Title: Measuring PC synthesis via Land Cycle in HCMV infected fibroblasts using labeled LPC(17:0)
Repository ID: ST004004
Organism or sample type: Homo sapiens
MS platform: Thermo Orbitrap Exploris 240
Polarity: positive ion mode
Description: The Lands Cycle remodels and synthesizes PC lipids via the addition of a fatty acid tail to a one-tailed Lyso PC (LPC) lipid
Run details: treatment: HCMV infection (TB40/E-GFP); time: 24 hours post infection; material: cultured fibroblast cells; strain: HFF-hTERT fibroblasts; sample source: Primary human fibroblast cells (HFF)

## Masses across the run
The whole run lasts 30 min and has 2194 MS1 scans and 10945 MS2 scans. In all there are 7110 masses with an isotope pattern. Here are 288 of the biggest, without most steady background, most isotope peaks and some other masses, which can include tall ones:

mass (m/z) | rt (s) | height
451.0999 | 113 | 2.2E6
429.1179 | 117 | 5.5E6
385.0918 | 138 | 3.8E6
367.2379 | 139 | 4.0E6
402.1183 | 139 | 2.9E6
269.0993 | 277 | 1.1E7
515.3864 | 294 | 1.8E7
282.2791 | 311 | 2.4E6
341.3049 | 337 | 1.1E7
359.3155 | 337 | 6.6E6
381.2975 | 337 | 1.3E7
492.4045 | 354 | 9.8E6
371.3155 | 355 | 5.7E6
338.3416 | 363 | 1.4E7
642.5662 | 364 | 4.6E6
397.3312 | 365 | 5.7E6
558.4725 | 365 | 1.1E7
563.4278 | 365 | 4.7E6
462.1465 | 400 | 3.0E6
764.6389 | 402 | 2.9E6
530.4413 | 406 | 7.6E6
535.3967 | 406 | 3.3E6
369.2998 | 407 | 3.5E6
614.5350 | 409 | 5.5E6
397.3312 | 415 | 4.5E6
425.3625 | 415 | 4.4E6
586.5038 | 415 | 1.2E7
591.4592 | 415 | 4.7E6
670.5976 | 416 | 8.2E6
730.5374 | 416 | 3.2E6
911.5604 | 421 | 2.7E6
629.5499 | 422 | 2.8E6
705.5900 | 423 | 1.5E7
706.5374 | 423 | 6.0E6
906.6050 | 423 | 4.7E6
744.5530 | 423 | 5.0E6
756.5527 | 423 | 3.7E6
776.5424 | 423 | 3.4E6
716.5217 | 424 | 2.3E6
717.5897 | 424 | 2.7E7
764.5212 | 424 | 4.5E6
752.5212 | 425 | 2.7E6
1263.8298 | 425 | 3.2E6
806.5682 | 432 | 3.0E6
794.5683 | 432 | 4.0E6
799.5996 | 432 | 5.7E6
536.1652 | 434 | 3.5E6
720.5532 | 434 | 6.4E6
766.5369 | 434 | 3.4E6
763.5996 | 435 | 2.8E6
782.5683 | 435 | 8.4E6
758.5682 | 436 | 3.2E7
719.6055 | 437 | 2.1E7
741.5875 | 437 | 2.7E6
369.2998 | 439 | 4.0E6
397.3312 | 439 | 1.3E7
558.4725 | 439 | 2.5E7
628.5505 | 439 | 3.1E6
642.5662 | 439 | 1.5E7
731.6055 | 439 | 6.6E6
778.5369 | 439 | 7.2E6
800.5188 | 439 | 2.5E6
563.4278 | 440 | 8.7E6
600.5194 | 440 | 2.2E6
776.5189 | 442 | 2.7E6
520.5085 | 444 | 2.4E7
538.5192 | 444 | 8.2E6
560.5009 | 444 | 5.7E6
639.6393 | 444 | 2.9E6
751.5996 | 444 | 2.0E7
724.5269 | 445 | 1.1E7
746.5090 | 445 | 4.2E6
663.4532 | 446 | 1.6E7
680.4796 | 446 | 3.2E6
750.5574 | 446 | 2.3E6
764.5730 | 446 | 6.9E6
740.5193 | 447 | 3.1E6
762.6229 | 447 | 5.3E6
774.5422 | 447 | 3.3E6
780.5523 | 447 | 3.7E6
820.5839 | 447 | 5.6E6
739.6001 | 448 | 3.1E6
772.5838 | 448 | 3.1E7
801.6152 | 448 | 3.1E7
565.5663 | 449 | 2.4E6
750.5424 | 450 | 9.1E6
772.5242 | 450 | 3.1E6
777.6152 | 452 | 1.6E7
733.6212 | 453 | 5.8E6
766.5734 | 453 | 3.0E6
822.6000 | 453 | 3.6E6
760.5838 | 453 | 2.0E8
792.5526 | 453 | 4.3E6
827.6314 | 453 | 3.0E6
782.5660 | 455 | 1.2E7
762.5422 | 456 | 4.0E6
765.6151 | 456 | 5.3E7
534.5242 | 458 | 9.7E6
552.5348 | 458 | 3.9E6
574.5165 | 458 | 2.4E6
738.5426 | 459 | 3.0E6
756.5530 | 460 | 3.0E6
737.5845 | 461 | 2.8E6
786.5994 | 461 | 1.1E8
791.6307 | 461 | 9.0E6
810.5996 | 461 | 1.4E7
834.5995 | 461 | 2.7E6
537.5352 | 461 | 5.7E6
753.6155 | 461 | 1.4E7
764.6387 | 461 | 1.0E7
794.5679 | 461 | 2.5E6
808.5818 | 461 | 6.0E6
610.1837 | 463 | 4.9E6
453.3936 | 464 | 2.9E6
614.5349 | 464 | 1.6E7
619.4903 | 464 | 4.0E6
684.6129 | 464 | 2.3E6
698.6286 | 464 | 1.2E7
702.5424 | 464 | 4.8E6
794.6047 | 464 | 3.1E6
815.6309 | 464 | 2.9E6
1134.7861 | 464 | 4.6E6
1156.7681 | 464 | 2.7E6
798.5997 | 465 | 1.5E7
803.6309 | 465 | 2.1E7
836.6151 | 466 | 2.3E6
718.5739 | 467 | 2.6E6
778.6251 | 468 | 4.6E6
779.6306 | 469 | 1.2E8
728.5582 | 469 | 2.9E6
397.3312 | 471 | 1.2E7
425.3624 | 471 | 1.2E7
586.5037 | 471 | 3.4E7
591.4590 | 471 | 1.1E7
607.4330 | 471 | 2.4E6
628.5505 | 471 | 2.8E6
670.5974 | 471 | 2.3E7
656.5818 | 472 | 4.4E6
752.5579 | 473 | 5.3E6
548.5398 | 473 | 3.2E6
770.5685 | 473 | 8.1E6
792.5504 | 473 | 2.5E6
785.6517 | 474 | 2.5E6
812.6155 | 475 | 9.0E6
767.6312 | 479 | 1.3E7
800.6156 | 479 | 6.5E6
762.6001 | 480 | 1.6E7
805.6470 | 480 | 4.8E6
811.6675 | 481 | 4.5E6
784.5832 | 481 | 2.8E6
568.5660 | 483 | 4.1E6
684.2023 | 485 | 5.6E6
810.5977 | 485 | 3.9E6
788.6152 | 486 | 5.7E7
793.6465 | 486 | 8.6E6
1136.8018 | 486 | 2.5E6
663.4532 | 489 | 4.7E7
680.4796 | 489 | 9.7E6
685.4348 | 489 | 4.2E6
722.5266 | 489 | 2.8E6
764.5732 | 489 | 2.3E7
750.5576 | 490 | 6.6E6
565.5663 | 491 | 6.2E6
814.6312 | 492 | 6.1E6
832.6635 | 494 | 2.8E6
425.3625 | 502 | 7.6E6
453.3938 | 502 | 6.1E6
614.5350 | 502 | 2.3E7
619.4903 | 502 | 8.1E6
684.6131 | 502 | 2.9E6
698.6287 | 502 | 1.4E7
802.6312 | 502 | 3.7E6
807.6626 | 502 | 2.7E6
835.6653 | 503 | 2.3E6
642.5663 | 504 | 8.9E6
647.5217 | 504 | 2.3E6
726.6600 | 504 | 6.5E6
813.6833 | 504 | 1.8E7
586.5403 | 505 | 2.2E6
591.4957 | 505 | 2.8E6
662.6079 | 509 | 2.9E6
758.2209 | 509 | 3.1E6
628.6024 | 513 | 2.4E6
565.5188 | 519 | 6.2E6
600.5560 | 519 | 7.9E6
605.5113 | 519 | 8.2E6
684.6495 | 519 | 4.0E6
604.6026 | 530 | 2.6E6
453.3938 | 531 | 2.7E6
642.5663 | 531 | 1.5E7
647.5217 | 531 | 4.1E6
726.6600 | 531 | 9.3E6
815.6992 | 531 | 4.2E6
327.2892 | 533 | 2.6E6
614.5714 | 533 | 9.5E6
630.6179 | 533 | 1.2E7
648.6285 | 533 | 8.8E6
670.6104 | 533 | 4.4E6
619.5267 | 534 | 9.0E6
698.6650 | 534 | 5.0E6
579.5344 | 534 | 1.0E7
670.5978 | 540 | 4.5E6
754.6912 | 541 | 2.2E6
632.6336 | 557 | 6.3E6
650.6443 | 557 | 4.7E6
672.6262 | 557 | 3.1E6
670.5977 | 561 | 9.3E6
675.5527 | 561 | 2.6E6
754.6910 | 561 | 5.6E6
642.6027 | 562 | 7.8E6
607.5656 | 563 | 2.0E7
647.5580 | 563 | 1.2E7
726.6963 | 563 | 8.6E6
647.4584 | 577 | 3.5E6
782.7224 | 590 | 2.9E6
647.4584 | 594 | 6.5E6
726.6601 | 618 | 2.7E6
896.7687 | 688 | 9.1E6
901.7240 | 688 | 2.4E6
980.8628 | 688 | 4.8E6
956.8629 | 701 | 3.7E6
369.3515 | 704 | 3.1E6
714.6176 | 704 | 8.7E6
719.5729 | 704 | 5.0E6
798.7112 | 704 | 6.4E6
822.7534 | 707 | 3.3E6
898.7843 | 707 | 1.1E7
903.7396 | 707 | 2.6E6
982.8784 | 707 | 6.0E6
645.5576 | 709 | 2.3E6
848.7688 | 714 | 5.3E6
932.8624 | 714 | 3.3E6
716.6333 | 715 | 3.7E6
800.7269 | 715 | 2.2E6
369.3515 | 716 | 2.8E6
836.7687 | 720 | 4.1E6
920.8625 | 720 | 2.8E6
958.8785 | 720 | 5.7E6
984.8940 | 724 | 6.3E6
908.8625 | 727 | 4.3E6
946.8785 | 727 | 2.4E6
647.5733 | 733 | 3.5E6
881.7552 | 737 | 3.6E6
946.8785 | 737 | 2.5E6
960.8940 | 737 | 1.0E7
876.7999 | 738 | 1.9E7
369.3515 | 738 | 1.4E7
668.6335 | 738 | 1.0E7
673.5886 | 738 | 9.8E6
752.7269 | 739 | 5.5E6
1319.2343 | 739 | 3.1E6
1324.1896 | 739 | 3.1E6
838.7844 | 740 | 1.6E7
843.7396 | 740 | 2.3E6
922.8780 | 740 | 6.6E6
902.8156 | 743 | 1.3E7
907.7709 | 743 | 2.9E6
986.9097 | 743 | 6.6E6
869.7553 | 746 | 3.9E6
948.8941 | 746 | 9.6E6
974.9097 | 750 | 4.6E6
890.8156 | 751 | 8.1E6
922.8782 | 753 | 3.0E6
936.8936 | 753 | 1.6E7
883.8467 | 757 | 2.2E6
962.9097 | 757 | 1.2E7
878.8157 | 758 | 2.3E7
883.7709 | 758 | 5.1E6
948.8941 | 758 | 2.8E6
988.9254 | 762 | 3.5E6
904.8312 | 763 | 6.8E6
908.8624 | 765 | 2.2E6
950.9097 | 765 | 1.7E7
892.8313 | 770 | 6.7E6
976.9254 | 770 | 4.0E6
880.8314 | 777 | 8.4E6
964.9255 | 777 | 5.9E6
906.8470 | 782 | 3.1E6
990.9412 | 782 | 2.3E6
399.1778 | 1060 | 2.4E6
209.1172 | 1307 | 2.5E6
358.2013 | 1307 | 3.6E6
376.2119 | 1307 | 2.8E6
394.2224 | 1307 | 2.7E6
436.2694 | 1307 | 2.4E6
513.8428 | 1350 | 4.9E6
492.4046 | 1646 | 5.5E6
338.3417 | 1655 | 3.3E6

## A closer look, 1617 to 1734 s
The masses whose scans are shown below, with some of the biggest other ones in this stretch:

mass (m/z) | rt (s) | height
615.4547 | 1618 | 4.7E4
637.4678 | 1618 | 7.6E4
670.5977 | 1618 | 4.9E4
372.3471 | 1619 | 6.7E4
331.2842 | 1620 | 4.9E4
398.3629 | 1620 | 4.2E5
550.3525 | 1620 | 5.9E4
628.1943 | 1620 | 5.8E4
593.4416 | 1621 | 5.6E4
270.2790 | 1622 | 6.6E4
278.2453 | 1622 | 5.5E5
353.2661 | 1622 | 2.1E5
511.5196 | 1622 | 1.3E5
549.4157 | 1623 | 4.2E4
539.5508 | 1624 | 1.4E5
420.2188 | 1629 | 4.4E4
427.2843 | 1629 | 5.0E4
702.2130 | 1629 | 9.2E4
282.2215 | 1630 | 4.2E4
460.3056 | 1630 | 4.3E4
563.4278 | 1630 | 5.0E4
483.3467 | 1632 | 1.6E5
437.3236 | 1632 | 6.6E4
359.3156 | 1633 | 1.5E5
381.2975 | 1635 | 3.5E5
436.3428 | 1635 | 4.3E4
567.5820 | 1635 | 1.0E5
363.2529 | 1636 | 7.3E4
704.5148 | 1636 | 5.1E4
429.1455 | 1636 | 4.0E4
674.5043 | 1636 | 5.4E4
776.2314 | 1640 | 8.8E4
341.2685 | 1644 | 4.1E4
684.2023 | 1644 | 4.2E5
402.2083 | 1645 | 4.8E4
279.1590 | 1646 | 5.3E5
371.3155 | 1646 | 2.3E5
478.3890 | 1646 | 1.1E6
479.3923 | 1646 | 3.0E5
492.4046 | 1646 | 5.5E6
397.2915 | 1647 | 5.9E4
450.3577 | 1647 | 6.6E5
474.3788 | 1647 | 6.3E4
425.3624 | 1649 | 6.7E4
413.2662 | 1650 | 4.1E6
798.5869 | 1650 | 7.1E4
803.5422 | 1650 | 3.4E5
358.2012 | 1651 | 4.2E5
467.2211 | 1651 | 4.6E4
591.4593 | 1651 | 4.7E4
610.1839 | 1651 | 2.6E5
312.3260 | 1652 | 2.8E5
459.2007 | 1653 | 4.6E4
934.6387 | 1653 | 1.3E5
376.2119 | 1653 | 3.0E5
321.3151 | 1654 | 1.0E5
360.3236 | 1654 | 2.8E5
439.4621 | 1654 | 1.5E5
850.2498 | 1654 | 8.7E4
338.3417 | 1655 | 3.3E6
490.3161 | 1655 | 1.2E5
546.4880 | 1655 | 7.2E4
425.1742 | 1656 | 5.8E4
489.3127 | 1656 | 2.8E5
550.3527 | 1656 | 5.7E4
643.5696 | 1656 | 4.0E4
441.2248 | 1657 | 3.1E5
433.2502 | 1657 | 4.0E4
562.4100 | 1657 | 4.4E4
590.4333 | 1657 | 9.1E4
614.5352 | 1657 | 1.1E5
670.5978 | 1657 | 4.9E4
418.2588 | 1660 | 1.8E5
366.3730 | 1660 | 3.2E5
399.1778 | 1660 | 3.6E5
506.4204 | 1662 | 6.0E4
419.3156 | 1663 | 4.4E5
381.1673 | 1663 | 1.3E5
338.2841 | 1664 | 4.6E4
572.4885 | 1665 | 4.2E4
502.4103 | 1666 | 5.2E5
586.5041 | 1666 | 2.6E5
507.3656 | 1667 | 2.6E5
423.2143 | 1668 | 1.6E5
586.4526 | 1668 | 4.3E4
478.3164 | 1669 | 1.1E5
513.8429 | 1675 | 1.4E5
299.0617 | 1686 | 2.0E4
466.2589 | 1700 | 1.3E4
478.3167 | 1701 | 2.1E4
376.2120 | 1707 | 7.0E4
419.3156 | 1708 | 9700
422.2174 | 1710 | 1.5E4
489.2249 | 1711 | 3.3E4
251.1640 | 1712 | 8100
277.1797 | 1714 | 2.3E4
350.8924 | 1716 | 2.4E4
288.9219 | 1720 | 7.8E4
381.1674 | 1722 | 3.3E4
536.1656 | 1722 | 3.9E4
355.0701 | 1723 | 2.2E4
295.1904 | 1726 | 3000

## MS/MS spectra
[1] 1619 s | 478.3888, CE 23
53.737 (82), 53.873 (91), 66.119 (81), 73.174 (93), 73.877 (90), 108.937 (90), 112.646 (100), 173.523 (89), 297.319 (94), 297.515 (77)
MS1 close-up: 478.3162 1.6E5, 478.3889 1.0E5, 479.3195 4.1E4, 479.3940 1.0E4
Best ion formula, uncertain: C29H52NO4+. Some main peaks are unassigned, so the spectrum may be mixed. The spectrum may be mixed.

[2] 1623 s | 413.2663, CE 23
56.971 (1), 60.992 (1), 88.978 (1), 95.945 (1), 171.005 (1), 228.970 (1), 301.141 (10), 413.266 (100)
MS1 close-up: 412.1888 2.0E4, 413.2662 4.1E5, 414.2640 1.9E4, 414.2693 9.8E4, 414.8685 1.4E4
Tentatively Dioctyl Phthalate, CCCCCCCCOC(=O)c1ccccc1C(=O)OCCCCCCCC or a related isomer (C24H38O4, [M+Na]+). Likely class: Benzene and substituted derivatives.
Assigned peaks:
- 413.266 C24H38NaO4+ (precursor)
- 301.141 C16H22NaO4+
- 60.992 CHO3+

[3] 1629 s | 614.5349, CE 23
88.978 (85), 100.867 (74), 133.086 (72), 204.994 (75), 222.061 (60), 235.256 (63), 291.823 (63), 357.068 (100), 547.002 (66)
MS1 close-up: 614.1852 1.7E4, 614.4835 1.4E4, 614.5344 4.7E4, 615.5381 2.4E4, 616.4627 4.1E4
Best ion formula, uncertain: C36H72NO6+. A better scan would help confirm this. Some main peaks are unassigned, so the spectrum may be mixed.

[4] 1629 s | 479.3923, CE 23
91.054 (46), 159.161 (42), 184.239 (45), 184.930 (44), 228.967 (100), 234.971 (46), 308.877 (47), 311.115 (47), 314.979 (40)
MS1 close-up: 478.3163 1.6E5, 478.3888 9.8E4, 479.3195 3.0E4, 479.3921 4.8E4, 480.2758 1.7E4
Best ion formula, uncertain: C29H52NO4+. What was isolated is the M+1 isotope of that ion.

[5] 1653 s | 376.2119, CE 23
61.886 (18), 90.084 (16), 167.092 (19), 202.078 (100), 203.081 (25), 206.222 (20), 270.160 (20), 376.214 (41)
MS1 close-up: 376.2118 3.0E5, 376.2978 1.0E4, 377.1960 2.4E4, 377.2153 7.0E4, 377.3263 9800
Tentatively Bisphenol A (2,3-dihydroxypropyl) glycidyl ether, CC(C)(c1ccc(OCC(O)CO)cc1)c1ccc(OCC2CO2)cc1 (C21H26O5, [M+NH4]+). A better scan would help confirm this.
Chance of each structure for C21H26O5 [M+NH4]+:
- Bisphenol A (2,3-dihydroxypropyl) glycidyl ether, CC(C)(c1ccc(OCC(O)CO)cc1)c1ccc(OCC2CO2)cc1 0.55
- COC(O)COc1ccc(C(C)(C)c2ccc(OCC3CO3)cc2)cc1 0.03
- other 0.42
Assigned peaks:
- 376.214 C21H30NO5+ (precursor)
- 202.078 C16H10+•
- 167.092 C6H15O5+

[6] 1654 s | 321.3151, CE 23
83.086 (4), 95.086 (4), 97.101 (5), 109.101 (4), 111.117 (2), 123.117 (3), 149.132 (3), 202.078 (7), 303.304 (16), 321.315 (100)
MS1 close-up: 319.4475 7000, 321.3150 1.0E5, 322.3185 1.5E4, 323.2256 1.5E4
Likely the lipid FA 22:1 (C22H42O2, [M+H-H2O]+).
Assigned peaks:
- 321.315 C22H41O+ (precursor)
- 303.304 C22H39+ loss of H2O
- 149.132 C11H17+
- 123.117 C9H15+
- 111.117 C8H15+
- 109.101 C8H13+
- 97.101 C7H13+
- 95.086 C7H11+
- 83.086 C6H11+

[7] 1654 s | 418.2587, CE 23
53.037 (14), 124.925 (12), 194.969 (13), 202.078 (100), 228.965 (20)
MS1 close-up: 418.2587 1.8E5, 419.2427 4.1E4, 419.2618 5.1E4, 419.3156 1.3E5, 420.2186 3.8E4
Best ion formula, uncertain: C24H36NO5+.
Assigned peaks:
- 202.078 C16H10+•

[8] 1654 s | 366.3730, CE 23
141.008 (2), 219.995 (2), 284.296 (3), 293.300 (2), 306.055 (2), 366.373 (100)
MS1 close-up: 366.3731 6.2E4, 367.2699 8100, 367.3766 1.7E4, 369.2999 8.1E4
Best ion formula, uncertain: C24H48NO+.

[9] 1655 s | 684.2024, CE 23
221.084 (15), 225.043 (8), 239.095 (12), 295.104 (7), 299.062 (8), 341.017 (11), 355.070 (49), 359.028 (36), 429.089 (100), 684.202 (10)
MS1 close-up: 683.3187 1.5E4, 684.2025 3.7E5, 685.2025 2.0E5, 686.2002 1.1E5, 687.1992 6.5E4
Likely siloxane background ion.

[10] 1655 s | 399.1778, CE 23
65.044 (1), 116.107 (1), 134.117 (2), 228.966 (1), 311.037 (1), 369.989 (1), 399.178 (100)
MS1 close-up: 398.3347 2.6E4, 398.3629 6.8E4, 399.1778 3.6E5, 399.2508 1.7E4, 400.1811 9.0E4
Best ion formula, uncertain: C21H28NaO6+. Another ion of the same compound would help confirm this.

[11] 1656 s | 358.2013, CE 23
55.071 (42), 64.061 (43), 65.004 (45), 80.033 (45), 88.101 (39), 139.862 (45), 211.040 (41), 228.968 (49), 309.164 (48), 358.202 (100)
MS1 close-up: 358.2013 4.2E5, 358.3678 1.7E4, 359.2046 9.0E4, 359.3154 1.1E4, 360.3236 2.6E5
Composition C21H28NO4+; not identified further. A better scan would help confirm this.

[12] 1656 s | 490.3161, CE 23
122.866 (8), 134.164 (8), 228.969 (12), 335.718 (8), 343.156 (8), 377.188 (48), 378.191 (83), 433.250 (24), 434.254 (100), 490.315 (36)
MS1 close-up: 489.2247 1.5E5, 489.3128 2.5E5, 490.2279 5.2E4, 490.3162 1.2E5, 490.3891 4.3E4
Best ion formula, uncertain: C29H46O4P+. What was isolated is the M+1 isotope of that ion.

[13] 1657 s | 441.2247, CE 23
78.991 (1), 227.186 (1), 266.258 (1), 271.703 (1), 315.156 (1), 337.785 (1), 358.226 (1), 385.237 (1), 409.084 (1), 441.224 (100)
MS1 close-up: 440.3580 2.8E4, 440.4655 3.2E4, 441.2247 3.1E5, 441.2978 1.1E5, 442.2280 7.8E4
Best ion formula, uncertain: C24H34NaO6+. Another ion of the same compound would help confirm this.

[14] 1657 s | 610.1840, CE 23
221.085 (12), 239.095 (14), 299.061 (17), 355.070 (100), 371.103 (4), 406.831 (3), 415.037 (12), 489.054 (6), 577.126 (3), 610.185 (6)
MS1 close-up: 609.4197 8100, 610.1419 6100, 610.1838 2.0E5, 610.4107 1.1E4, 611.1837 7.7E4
Likely siloxane background ion.

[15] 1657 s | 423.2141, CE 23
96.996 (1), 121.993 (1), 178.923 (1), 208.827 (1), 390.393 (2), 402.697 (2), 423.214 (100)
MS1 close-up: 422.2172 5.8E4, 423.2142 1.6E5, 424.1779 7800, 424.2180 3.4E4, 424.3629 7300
Best ion formula, uncertain: C24H32NaO5+. Another ion of the same compound would help confirm this.

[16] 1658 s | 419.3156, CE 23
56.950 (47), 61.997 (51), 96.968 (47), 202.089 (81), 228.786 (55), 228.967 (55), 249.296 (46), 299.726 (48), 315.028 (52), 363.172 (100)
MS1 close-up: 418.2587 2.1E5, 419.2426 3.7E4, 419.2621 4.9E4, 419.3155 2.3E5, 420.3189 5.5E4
Best ion formula, uncertain: C26H43O4+. A better scan would help confirm this. Some main peaks are unassigned, so the spectrum may be mixed.

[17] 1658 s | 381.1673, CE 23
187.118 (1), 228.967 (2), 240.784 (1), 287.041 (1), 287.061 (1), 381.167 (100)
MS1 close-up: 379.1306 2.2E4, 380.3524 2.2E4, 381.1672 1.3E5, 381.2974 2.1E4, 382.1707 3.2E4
Best ion formula, uncertain: C21H26NaO5+. Another ion of the same compound would help confirm this.

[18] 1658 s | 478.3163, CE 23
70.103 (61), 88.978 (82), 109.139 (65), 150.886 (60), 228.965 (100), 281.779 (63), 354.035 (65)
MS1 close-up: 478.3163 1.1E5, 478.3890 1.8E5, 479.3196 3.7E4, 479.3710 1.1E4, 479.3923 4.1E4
Best ion formula, uncertain: C27H44NO6+. A better scan would help confirm this. Some main peaks are unassigned, so the spectrum may be mixed. The spectrum may be mixed.

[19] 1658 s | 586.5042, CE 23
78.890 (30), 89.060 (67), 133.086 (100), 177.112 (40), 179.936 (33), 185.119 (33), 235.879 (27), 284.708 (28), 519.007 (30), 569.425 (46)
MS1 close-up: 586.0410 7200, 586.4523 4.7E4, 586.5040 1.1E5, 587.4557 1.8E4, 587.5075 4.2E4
Composition C34H68NO6+; not identified further. Likely class: Glycerolipids. A better scan would help confirm this.
Assigned peaks:
- 185.119 C13H15N+•

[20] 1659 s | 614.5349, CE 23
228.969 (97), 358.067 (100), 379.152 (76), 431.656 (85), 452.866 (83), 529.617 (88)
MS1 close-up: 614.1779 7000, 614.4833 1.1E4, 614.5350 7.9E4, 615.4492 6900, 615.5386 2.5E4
Best ion formula, uncertain: C36H72NO6+. A better scan would help confirm this. Some main peaks are unassigned, so the spectrum may be mixed.

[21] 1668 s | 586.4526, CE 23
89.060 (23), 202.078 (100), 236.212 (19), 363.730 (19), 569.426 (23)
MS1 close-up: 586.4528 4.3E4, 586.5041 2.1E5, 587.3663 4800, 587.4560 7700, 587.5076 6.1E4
No formula scored well. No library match. The spectrum may be mixed.

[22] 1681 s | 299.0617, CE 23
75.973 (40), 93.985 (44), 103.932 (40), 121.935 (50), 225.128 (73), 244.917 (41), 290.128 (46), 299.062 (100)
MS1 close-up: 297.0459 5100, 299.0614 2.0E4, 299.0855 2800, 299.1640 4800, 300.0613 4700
Likely inorganic or metal-containing ion.

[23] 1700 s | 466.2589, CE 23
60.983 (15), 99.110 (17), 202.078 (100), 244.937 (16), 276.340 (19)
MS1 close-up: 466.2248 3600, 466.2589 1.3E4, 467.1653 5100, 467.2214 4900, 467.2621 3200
Tentative formulas, best first: C28H36NO5+ 0.12. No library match.

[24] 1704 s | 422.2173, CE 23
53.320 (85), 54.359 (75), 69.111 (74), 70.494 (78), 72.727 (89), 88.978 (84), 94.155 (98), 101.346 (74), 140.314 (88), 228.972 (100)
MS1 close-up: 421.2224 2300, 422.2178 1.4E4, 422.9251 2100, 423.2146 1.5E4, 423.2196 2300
Best ion formula, uncertain: C22H32NO7+. A better scan would help confirm this. Some main peaks are unassigned, so the spectrum may be mixed.

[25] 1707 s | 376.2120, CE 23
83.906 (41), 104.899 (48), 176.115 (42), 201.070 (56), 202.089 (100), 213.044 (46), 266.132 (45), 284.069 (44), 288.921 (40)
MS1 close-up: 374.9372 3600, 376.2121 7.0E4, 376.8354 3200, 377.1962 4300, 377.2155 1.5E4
Best ion formula, uncertain: C21H30NO5+. Another ion of the same compound would help confirm this. Some main peaks are unassigned, so the spectrum may be mixed.

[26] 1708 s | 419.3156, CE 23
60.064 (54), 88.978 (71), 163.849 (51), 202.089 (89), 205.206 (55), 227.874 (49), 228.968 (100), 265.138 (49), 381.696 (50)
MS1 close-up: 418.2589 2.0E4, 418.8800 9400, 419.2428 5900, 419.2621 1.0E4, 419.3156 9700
Best ion formula, uncertain: C26H43O4+. A better scan would help confirm this. Some main peaks are unassigned, so the spectrum may be mixed. The spectrum may be mixed.

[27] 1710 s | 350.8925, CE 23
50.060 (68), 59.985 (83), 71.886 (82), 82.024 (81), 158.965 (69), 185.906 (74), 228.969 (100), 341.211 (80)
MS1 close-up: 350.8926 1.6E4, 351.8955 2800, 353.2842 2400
Likely inorganic or metal-containing ion.

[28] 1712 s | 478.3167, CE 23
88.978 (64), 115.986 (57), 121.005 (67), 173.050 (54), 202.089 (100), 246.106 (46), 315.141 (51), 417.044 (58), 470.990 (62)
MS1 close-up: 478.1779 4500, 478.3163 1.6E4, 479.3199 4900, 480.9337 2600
Best ion formula, uncertain: C27H44NO6+. A better scan would help confirm this. Some main peaks are unassigned, so the spectrum may be mixed.

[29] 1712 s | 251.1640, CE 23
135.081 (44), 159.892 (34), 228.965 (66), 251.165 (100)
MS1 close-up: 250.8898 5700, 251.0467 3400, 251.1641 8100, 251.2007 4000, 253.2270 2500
Best ion formula, uncertain: C15H23O3+. The spectrum may be mixed.

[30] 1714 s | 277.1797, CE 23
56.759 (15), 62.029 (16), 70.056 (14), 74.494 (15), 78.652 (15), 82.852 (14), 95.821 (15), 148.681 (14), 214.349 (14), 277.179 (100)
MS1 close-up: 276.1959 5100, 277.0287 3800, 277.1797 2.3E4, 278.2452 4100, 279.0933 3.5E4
Best ion formula, uncertain: C17H25O3+. A better scan would help confirm this. Some main peaks are unassigned, so the spectrum may be mixed.

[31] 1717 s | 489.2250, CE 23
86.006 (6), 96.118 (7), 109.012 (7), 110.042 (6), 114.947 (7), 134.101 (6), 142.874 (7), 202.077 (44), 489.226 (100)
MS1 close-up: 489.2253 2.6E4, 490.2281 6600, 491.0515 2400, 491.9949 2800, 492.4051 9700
Tentative formulas, best first: C31H34FO2S+ 0.12. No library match.

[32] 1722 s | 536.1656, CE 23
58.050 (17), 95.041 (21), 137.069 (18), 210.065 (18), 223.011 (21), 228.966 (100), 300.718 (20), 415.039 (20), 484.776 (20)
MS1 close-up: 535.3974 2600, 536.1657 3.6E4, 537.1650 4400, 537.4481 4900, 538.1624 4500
Likely siloxane background ion. A better scan would help confirm this.

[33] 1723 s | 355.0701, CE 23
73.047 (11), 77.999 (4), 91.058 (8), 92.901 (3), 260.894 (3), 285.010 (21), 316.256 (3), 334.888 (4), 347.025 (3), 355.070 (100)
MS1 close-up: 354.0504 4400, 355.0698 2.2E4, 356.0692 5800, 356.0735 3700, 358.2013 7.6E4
Likely siloxane background ion.

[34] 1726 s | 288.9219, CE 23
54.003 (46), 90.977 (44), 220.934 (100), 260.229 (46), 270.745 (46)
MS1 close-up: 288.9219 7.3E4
Likely inorganic or metal-containing ion.

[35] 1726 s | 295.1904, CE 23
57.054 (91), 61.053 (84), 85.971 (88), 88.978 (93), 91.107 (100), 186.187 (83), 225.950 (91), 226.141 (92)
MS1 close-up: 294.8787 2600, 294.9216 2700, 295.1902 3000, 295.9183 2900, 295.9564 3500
Best ion formula, uncertain: C17H27O4+. Another ion of the same compound would help confirm this. Some main peaks are unassigned, so the spectrum may be mixed. The spectrum may be mixed.

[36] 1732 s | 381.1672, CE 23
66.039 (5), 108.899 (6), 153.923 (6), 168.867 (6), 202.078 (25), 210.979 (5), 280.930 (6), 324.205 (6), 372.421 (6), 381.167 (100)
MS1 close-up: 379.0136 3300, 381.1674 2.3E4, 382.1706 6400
Best ion formula, uncertain: C21H26NaO5+. Another ion of the same compound would help confirm this.

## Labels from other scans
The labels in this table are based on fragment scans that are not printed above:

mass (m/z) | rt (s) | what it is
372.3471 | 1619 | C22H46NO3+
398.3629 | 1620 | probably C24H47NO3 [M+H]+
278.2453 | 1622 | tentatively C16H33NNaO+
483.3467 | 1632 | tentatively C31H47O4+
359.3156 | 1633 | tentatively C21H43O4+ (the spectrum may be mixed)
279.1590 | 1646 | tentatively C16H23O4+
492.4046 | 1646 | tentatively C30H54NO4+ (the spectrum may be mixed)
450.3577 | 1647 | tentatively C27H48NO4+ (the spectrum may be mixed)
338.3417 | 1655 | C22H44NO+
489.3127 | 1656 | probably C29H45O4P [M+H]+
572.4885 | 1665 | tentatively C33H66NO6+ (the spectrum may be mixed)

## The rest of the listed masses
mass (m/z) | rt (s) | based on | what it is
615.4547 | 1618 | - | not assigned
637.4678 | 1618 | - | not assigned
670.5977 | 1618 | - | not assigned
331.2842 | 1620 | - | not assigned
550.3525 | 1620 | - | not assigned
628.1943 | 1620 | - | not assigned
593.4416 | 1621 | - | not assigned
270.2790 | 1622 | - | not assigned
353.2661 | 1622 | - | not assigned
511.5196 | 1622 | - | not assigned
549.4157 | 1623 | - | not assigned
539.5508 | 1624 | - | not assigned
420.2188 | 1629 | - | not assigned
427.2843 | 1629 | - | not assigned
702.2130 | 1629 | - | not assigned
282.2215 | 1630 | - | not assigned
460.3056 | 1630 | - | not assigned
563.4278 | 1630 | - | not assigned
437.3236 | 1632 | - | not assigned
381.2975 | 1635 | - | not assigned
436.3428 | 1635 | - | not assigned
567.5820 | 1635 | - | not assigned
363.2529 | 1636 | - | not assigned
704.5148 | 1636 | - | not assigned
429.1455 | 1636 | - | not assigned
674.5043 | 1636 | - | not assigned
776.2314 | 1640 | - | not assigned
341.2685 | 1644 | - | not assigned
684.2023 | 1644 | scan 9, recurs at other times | probably a siloxane background ion (perhaps background, or a peak's tail)
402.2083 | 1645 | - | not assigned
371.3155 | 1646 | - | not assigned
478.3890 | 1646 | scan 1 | tentatively C29H52NO4+ (the spectrum may be mixed)
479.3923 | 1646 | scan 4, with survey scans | probably an isotope peak of 478.3890
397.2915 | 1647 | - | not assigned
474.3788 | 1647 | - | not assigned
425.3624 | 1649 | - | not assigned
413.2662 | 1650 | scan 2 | tentatively Dioctyl Phthalate or an isomer, C24H38O4 [M+Na]+, usually a lab contaminant
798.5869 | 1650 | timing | probably [2M+NH4]+ of the molecule that gives 413.2662 (tentatively Dioctyl Phthalate or an isomer), usually a lab contaminant
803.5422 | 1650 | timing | probably [2M+Na]+ of the molecule that gives 413.2662 (tentatively Dioctyl Phthalate or an isomer), usually a lab contaminant
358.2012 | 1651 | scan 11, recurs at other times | probably C21H28NO4+ (perhaps background, or a peak's tail)
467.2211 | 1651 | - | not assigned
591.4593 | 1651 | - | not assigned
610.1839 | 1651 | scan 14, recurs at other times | probably a siloxane background ion (perhaps background, or a peak's tail)
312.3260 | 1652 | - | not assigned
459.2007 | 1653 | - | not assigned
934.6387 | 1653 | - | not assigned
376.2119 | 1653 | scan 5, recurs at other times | tentatively Bisphenol A (2,3-dihydroxypropyl) glycidyl ether, C21H26O5 [M+NH4]+, usually a lab contaminant (perhaps background, or a peak's tail)
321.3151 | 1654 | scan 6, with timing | likely FA 22:1, C22H42O2 [M+H-H2O]+, though it may just be [M+H-NH3]+ of the molecule that gives 338.3417 (C22H43NO)
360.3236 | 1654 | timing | probably [M+Na]+ of the molecule that gives 338.3417 (C22H43NO)
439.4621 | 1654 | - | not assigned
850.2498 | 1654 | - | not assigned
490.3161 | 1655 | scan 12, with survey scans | probably an isotope peak of 489.3127
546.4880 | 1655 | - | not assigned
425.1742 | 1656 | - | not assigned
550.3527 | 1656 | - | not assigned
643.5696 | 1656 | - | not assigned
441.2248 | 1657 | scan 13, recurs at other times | tentatively C24H34NaO6+ (perhaps background, or a peak's tail)
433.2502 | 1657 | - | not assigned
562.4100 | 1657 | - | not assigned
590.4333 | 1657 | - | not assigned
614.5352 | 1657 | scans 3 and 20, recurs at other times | tentatively C36H72NO6+ (the spectrum may be mixed) (perhaps background, or a peak's tail)
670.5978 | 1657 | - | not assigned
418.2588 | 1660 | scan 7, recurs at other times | tentatively C24H36NO5+ (perhaps background, or a peak's tail)
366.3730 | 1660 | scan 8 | tentatively C24H48NO+
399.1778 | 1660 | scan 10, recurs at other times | tentatively C21H28NaO6+ (perhaps background, or a peak's tail)
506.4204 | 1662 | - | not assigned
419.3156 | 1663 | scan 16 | tentatively C26H43O4+ (the spectrum may be mixed)
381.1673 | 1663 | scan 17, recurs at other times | tentatively C21H26NaO5+ (perhaps background, or a peak's tail)
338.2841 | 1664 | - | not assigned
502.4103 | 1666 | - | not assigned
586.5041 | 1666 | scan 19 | probably C34H68NO6+
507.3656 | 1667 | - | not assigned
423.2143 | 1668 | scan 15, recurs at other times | tentatively C24H32NaO5+ (perhaps background, or a peak's tail)
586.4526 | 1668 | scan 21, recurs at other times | not assigned (perhaps background, or a peak's tail)
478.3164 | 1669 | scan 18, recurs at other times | tentatively C27H44NO6+ (the spectrum may be mixed) (perhaps background, or a peak's tail)
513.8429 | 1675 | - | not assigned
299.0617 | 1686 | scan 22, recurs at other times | probably an inorganic or metal-containing ion (perhaps background, or a peak's tail)
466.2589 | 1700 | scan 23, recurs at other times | not assigned (perhaps background, or a peak's tail)
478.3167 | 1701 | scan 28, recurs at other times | tentatively C27H44NO6+ (the spectrum may be mixed) (perhaps background, or a peak's tail)
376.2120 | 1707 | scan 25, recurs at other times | tentatively C21H30NO5+ (the spectrum may be mixed) (perhaps background, or a peak's tail)
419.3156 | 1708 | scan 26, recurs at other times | tentatively C26H43O4+ (the spectrum may be mixed) (perhaps background, or a peak's tail)
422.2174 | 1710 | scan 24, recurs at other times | tentatively C22H32NO7+ (the spectrum may be mixed) (perhaps background, or a peak's tail)
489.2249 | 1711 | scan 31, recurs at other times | not assigned (perhaps background, or a peak's tail)
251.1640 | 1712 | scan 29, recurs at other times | tentatively C15H23O3+ (the spectrum may be mixed) (perhaps background, or a peak's tail)
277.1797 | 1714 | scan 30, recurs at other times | tentatively C17H25O3+ (the spectrum may be mixed) (perhaps background, or a peak's tail)
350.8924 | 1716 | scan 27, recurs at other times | probably an inorganic or metal-containing ion (perhaps background, or a peak's tail)
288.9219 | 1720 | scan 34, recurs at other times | probably an inorganic or metal-containing ion (perhaps background, or a peak's tail)
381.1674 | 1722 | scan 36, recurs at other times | tentatively C21H26NaO5+ (perhaps background, or a peak's tail)
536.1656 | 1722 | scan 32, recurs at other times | probably a siloxane background ion (perhaps background, or a peak's tail)
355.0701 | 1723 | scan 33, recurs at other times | probably a siloxane background ion (perhaps background, or a peak's tail)
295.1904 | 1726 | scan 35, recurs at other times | tentatively C17H27O4+ (the spectrum may be mixed) (perhaps background, or a peak's tail)

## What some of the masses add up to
- At 1650 s, 3 masses probably come from one molecule, tentatively Dioctyl Phthalate or an isomer (C24H38O4), usually a lab contaminant: 413.2662 [M+Na]+, 803.5422 [2M+Na]+ and 798.5869 [2M+NH4]+.
- At 1655 s, 2 masses probably come from one molecule, C22H43NO: 338.3417 [M+H]+ and 360.3236 [M+Na]+.